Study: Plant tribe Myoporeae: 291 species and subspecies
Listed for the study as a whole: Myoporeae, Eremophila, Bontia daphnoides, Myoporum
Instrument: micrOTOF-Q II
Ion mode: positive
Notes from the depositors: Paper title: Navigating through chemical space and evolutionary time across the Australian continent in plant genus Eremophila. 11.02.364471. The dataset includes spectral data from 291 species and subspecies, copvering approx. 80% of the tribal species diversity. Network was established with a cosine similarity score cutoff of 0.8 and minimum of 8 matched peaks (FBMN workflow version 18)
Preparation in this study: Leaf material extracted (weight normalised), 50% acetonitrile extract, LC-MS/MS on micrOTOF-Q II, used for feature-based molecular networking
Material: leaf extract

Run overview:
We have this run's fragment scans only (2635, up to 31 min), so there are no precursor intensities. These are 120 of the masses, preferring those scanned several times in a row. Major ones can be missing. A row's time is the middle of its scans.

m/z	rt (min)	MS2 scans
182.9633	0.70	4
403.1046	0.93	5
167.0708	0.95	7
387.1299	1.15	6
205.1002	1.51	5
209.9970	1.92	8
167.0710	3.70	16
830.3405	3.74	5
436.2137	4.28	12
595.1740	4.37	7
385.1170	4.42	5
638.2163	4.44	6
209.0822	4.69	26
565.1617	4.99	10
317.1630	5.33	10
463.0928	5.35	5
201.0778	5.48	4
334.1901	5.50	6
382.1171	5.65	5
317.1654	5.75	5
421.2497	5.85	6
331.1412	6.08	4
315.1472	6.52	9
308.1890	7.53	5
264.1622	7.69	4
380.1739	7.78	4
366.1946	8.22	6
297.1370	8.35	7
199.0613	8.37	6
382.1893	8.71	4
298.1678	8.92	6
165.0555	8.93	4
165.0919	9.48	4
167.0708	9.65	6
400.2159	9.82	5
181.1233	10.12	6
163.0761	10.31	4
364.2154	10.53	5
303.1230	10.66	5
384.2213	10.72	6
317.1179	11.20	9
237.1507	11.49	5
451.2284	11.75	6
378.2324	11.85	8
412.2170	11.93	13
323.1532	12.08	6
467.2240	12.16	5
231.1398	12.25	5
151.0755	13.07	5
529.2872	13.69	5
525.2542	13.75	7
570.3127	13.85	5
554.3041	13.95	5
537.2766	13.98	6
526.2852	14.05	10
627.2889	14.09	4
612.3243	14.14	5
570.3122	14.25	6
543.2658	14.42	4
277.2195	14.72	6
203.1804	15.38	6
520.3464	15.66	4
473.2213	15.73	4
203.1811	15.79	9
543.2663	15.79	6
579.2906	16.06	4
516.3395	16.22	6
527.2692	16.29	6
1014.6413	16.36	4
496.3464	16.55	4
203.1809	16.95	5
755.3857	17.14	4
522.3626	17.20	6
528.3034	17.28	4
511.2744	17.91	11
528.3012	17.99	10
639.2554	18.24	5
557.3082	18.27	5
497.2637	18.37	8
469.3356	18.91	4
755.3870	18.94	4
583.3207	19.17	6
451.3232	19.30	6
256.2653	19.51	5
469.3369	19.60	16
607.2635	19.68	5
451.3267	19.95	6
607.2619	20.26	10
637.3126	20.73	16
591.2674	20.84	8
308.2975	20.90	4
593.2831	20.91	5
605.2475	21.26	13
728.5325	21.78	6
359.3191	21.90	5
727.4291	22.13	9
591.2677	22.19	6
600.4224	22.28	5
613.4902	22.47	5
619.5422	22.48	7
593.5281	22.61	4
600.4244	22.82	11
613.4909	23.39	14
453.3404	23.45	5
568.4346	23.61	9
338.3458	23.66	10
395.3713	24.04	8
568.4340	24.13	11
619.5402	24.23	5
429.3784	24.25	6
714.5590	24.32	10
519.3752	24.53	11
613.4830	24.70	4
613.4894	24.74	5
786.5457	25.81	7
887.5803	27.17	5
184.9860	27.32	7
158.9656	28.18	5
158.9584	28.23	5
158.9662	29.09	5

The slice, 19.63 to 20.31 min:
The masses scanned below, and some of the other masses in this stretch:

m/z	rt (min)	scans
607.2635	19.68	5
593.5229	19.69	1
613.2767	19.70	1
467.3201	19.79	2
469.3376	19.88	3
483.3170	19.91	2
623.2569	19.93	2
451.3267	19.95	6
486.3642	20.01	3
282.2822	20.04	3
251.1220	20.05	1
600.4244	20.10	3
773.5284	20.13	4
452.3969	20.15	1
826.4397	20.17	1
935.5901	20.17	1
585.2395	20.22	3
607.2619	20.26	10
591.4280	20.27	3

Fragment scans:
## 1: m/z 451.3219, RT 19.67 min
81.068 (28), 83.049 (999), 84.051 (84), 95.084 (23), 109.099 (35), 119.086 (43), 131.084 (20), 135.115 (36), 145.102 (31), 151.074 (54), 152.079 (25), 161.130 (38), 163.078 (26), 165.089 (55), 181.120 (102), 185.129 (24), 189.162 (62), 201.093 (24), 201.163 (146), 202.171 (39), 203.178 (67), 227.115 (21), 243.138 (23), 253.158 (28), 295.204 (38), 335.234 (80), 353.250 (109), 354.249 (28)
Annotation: Best ion formula, uncertain: C30H43O3+. Another ion of the same compound would help confirm this. Estimated probability 0.68.
Fragment ions: 83.049 = C5H7O+ | 119.086 = C9H11+ | 151.074 = C9H11O2+ | 165.089 = C10H13O2+ | 181.120 = C11H17O2+ | 189.162 = C14H21+ | 201.163 = C15H21+ | 203.178 = C15H23+ | 335.234 = C24H31O+ (C6H12O2 lost)

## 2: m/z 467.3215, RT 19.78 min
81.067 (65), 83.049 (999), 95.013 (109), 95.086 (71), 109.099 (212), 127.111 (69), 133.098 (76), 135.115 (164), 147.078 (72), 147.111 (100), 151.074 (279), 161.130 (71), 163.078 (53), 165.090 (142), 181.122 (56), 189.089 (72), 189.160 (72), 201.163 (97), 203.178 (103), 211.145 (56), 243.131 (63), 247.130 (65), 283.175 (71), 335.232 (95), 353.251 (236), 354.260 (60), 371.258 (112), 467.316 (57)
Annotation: Low-mass fragments fit 147.111 C6H15N2O2+, 95.086 C7H11+, 95.013 C5H3O2+.

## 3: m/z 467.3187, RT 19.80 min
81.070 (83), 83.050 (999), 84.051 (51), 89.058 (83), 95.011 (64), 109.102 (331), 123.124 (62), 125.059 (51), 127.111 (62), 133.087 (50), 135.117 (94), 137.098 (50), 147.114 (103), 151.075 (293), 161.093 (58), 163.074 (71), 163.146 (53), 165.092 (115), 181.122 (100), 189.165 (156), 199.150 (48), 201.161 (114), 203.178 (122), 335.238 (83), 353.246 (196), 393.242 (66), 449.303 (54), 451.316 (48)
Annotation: Best ion formula, uncertain: C30H43O4+. Estimated probability 0.58.
Fragment ions: 81.070 = C6H9+ | 83.050 = C5H7O+ | 109.102 = C8H13+ | 125.059 = C7H9O2+ | 127.111 = C8H15O+ | 135.117 = C10H15+ | 151.075 = C9H11O2+ | 163.074 = C10H11O2+ | 165.092 = C10H13O2+ | 181.122 = C11H17O2+ | 189.165 = C14H21+ | 201.161 = C15H21+ | 203.178 = C15H23+ | 335.238 = C24H31O+ (C6H12O3 lost) | 353.246 = C24H33O2+ (C6H10O2 lost) | 393.242 = C26H33O3+ (C4H10O lost) | 449.303 = C30H41O3+ (H2O lost)

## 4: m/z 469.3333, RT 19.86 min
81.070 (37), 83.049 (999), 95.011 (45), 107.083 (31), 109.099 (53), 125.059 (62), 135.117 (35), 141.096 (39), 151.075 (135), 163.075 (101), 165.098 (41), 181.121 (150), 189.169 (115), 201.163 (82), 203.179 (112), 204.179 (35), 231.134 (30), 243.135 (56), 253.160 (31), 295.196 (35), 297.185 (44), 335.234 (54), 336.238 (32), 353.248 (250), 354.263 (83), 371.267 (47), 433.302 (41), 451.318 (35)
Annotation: Best ion formula, uncertain: C30H45O4+. Estimated probability 0.73.
Fragment ions: 83.049 = C5H7O+ | 125.059 = C7H9O2+ | 151.075 = C9H11O2+ | 163.075 = C10H11O2+ | 181.121 = C11H17O2+ | 201.163 = C15H21+ | 203.179 = C15H23+ | 297.185 = C20H25O2+ (C10H20O2 lost) | 335.234 = C24H31O+ (C6H14O3 lost) | 353.248 = C24H33O2+ (C6H12O2 lost)

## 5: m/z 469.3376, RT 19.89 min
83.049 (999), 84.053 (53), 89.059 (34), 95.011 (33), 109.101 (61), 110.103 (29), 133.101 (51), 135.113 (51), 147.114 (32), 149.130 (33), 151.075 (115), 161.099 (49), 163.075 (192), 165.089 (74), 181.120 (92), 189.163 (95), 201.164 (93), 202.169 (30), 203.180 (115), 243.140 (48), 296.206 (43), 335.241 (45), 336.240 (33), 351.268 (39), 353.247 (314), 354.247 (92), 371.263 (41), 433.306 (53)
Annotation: Best ion formula, uncertain: C30H45O4+. Estimated probability 0.73.
Fragment ions: 83.049 = C5H7O+ | 109.101 = C8H13+ | 133.101 = C10H13+ | 151.075 = C9H11O2+ | 163.075 = C10H11O2+ | 165.089 = C10H13O2+ | 181.120 = C11H17O2+ | 189.163 = C14H21+ | 201.164 = C15H21+ | 203.180 = C15H23+ | 353.247 = C24H33O2+ (C6H12O2 lost) | 433.306 = C30H41O2+ (2 H2O lost)

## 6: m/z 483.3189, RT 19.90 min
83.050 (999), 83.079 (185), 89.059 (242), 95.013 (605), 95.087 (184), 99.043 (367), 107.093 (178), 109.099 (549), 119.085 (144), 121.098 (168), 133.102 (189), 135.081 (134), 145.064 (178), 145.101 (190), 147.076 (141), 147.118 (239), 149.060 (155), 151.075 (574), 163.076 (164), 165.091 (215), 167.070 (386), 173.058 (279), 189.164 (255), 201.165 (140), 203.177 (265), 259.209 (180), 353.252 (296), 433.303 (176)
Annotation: Low-mass fragments fit 145.101 C11H13+, 133.102 C10H13+, 95.087 C7H11+, 95.013 C5H3O2+, 89.059 C4H9O2+. Possible markers: 89.059 (polyethylene glycol unit).

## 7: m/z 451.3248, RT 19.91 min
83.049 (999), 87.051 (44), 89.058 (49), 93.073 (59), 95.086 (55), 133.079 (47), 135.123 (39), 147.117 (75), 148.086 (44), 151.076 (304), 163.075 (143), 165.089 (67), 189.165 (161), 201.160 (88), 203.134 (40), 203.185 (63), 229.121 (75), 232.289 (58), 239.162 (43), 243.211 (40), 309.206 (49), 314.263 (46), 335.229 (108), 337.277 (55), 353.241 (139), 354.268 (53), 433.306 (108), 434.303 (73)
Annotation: Best ion formula, uncertain: C30H43O3+. Another ion of the same compound would help confirm this. Estimated probability 0.66.
Fragment ions: 83.049 = C5H7O+ | 95.086 = C7H11+ | 147.117 = C11H15+ | 151.076 = C9H11O2+ | 163.075 = C10H11O2+ | 165.089 = C10H13O2+ | 189.165 = C14H21+ | 229.121 = C15H17O2+ | 239.162 = C14H23O3+ | 433.306 = C30H41O2+ (H2O lost)

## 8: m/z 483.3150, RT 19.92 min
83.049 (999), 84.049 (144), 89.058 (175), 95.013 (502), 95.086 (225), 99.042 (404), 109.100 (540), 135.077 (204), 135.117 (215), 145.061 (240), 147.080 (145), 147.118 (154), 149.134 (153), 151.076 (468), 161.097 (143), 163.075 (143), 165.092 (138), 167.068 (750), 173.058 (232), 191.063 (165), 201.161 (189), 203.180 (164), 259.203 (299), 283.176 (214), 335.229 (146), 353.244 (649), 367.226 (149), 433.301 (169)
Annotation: Low-mass fragments fit 149.134 C11H17+, 135.117 C10H15+, 95.086 C7H11+, 95.013 C5H3O2+, 89.058 C4H9O2+. Possible markers: 89.058 (polyethylene glycol unit).

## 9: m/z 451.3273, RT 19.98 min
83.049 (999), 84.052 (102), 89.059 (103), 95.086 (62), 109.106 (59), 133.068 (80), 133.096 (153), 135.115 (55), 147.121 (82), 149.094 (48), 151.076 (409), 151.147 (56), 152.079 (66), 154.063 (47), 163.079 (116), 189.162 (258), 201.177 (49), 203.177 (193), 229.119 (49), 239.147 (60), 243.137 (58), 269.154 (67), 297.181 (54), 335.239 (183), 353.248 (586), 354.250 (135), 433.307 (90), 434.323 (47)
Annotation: Low-mass fragments fit 95.086 C7H11+, 89.059 C4H9O2+.

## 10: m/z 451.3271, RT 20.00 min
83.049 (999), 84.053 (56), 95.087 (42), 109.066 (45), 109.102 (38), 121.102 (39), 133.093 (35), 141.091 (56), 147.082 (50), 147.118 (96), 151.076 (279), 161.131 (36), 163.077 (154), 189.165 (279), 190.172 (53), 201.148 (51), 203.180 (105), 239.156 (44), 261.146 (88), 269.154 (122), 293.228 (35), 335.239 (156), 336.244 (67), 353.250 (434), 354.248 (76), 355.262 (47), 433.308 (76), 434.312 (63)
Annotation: Tentative formulas, best first: C27H47O3S+, score 0.31.

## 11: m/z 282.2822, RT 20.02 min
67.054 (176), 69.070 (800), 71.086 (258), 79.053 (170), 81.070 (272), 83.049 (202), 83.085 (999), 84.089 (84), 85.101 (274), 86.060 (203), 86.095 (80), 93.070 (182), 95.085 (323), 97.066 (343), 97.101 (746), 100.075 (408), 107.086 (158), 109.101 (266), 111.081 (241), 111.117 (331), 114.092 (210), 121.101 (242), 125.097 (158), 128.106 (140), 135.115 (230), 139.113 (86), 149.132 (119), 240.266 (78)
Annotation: Likely formula C18H35NO ([M+H]+, ion C18H36NO+). Estimated probability 0.72. Likely class: Fatty Acyls.
Fragment ions: 67.054 = C5H7+ | 69.070 = C5H9+ | 71.086 = C5H11+ | 79.053 = C6H7+ | 81.070 = C6H9+ | 83.049 = C5H7O+ (C13H29N lost) | 83.085 = C6H11+ (C12H25NO lost) | 85.101 = C6H13+ (C12H23NO lost) | 86.060 = C4H8NO+ (C14H28 lost) | 86.095 = C5H12N+ (C13H24O lost) | 93.070 = C7H9+ | 95.085 = C7H11+ (C11H25NO lost) | 97.066 = C6H9O+ (C12H27N lost) | 97.101 = C7H13+ (C11H23NO lost) | 100.075 = C5H10NO+ (C13H26 lost) | 107.086 = C8H11+ | 109.101 = C8H13+ (C10H23NO lost) | 111.081 = C7H11O+ (C11H25N lost) | 111.117 = C8H15+ (C10H21NO lost) | 114.092 = C6H12NO+ (C12H24 lost) | 121.101 = C9H13+ | 125.097 = C8H13O+ (C10H23N lost) | 128.106 = C7H14NO+ (C11H22 lost) | 135.115 = C10H15+ | 149.132 = C11H17+ | 240.266 = C16H34N+ (C2H2O lost)

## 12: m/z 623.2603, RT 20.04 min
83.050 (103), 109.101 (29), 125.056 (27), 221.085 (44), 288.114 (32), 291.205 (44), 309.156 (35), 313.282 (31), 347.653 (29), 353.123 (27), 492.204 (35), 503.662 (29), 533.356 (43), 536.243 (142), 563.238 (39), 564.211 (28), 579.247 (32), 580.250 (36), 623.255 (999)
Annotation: Losses from the precursor: HNCO to 580.250, C2H4O2 to 563.238. Low-mass fragments fit 109.101 C8H13+, 83.050 C5H7O+.

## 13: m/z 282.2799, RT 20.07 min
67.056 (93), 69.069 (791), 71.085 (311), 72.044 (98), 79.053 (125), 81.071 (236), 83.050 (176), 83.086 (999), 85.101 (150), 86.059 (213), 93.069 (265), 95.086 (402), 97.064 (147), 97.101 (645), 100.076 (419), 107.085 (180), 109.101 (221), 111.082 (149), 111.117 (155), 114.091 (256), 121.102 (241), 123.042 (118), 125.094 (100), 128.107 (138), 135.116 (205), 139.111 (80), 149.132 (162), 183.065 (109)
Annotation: Likely formula C18H35NO ([M+H]+, ion C18H36NO+). Estimated probability 0.72. Likely class: Fatty Acyls.
Fragment ions: 69.069 = C5H9+ | 71.085 = C5H11+ | 72.044 = C3H6NO+ | 79.053 = C6H7+ | 81.071 = C6H9+ | 83.050 = C5H7O+ (C13H29N lost) | 83.086 = C6H11+ (C12H25NO lost) | 85.101 = C6H13+ (C12H23NO lost) | 86.059 = C4H8NO+ (C14H28 lost) | 93.069 = C7H9+ | 95.086 = C7H11+ (C11H25NO lost) | 97.064 = C6H9O+ (C12H27N lost) | 97.101 = C7H13+ (C11H23NO lost) | 100.076 = C5H10NO+ (C13H26 lost) | 107.085 = C8H11+ | 109.101 = C8H13+ (C10H23NO lost) | 111.082 = C7H11O+ (C11H25N lost) | 111.117 = C8H15+ (C10H21NO lost) | 114.091 = C6H12NO+ (C12H24 lost) | 121.102 = C9H13+ | 125.094 = C8H13O+ (C10H23N lost) | 128.107 = C7H14NO+ (C11H22 lost) | 135.116 = C10H15+ | 139.111 = C9H15O+ (C9H21N lost) | 149.132 = C11H17+

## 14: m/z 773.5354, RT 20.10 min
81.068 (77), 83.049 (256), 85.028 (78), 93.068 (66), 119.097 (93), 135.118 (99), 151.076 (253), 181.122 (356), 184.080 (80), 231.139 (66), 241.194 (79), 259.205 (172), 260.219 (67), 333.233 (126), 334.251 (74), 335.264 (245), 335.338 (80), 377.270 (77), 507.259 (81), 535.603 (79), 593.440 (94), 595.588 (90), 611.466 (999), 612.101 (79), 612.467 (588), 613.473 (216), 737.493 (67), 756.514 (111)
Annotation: Low-mass fragments fit 135.118 C10H15+, 85.028 C4H5O2+.

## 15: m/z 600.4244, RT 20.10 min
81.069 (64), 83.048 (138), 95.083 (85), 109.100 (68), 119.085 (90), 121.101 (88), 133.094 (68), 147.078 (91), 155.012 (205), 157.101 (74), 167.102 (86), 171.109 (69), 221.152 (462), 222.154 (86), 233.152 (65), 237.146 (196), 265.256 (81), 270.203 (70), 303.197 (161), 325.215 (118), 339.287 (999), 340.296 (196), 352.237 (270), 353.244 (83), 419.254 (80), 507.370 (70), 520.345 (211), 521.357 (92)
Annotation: Low-mass fragments fit 157.101 C12H13+.

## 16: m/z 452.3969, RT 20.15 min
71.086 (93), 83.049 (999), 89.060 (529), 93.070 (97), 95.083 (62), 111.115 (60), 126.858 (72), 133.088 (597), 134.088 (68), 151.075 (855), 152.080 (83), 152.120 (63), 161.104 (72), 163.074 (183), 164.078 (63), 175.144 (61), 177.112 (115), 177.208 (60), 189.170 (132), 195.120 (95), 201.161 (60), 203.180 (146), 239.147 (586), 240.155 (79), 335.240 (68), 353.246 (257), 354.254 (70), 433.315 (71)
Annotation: Low-mass fragments fit 111.115 C8H15+, 89.060 C4H9O2+, 71.086 C5H11+. Possible markers: 89.060 (polyethylene glycol unit).

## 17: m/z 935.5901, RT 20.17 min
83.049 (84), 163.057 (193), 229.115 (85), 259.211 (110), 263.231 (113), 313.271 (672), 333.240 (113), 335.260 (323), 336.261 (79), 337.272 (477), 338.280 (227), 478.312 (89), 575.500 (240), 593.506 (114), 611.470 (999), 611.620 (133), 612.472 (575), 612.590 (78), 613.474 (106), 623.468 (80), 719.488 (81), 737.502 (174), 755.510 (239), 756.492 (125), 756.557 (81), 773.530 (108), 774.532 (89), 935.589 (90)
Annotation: Losses from the precursor: C6H10O5 to 773.530.

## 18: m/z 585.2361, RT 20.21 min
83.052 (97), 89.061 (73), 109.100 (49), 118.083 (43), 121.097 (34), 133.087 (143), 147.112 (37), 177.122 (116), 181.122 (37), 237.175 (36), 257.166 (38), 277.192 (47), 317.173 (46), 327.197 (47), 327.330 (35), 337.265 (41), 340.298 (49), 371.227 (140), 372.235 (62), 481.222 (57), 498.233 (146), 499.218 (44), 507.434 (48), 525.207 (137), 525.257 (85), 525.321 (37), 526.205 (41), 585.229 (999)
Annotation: Losses from the precursor: C2H4O2 to 525.207. Low-mass fragments fit 89.061 C4H9O2+. Possible markers: 89.061 (polyethylene glycol unit).

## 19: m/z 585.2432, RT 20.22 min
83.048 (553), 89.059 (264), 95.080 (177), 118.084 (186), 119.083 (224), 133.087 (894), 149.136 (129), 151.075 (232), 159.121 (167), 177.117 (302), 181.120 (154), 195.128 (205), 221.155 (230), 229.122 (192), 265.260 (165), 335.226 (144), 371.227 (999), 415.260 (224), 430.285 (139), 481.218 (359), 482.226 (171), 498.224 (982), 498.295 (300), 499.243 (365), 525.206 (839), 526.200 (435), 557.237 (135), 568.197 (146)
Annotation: Low-mass fragments fit 89.059 C4H9O2+. Possible markers: 89.059 (polyethylene glycol unit).

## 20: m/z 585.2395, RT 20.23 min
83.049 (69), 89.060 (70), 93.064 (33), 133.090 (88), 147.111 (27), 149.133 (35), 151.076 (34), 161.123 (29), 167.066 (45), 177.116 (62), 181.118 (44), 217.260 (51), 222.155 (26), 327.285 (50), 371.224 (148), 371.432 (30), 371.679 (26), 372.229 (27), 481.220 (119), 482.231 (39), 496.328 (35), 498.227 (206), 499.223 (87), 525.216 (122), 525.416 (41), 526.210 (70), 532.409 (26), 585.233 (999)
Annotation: Losses from the precursor: C2H4O2 to 525.216. Low-mass fragments fit 149.133 C11H17+, 147.111 C6H15N2O2+, 89.060 C4H9O2+. Possible markers: 89.060 (polyethylene glycol unit).

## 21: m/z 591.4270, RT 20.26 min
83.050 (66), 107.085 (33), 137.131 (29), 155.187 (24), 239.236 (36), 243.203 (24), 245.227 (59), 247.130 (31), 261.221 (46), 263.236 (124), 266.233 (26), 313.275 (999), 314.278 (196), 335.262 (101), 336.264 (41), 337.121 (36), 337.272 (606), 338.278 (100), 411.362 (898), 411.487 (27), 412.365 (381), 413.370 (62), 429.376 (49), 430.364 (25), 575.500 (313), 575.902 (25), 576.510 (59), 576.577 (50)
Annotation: Best ion formula, uncertain: C35H59O7+. Estimated probability 0.53.
Fragment ions: 83.050 = C5H7O+ | 245.227 = C18H29+ | 261.221 = C18H29O+ | 263.236 = C18H31O+ | 313.275 = C19H37O3+ | 337.272 = C21H37O3+ | 411.362 = C29H47O+ (C6H12O6 lost) | 429.376 = C29H49O2+ (C6H10O5 lost)

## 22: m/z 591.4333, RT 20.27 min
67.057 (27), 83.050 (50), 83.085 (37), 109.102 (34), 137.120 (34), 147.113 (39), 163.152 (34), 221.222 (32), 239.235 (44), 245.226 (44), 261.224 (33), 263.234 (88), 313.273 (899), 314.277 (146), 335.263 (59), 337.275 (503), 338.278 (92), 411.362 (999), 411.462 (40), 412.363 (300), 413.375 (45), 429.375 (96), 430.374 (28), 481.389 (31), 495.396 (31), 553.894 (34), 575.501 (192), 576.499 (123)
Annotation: Likely formula C35H58O7 ([M+H]+, ion C35H59O7+). A better scan would help confirm this. Estimated probability 0.82.
Structure candidates for C35H58O7 [M+H]+, most likely first: CCC(CCC(C)C1CCC2C3C(=O)C=C4CC(OC5OC(CO)C(O)C(O)C5O)CCC4(C)C3CCC12C)C(C)C: 0.38 | other: 0.62
Fragment ions: 83.050 = C5H7O+ | 239.235 = C16H31O+ | 245.226 = C18H29+ | 263.234 = C18H31O+ | 313.273 = C19H37O3+ | 337.275 = C21H37O3+ | 411.362 = C29H47O+ (C6H12O6 lost) | 413.375 = C29H49O+ (C6H10O6 lost) | 429.375 = C29H49O2+ (C6H10O5 lost)

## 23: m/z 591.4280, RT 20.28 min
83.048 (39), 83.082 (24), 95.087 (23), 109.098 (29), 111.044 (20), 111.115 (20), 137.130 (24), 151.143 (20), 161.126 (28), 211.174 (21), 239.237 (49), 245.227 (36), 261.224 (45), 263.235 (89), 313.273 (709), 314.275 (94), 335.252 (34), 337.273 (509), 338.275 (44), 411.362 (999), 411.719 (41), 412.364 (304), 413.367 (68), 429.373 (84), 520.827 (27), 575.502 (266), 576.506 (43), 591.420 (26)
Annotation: Best ion formula, uncertain: C35H59O7+. Estimated probability 0.69.
Structure candidates for C35H58O7 [M+H]+, most likely first: CCC(CCC(C)C1CCC2C3C(=O)C=C4CC(OC5OC(CO)C(O)C(O)C5O)CCC4(C)C3CCC12C)C(C)C: 0.10 | other: 0.90
Fragment ions: 239.237 = C16H31O+ | 263.235 = C18H31O+ | 313.273 = C19H37O3+ | 337.273 = C21H37O3+ | 411.362 = C29H47O+ (C6H12O6 lost) | 429.373 = C29H49O2+ (C6H10O5 lost) | 591.420 = C35H59O7+ (precursor)

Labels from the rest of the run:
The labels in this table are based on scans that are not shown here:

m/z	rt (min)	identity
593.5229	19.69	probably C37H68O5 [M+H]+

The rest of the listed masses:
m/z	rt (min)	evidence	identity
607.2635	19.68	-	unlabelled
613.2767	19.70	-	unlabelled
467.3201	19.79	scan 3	tentatively C30H43O4+
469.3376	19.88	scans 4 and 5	tentatively C30H45O4+
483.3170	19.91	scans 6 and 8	unlabelled
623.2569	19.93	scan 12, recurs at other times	unlabelled (perhaps background, or a peak's tail)
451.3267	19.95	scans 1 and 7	tentatively C30H43O3+
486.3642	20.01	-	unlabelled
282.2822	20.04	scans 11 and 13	probably C18H35NO [M+H]+
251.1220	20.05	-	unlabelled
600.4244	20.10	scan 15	unlabelled
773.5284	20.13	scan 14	unlabelled
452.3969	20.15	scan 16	unlabelled
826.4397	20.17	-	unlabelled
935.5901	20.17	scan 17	unlabelled
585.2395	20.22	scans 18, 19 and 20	unlabelled
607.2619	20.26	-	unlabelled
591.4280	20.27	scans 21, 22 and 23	probably C35H58O7 [M+H]+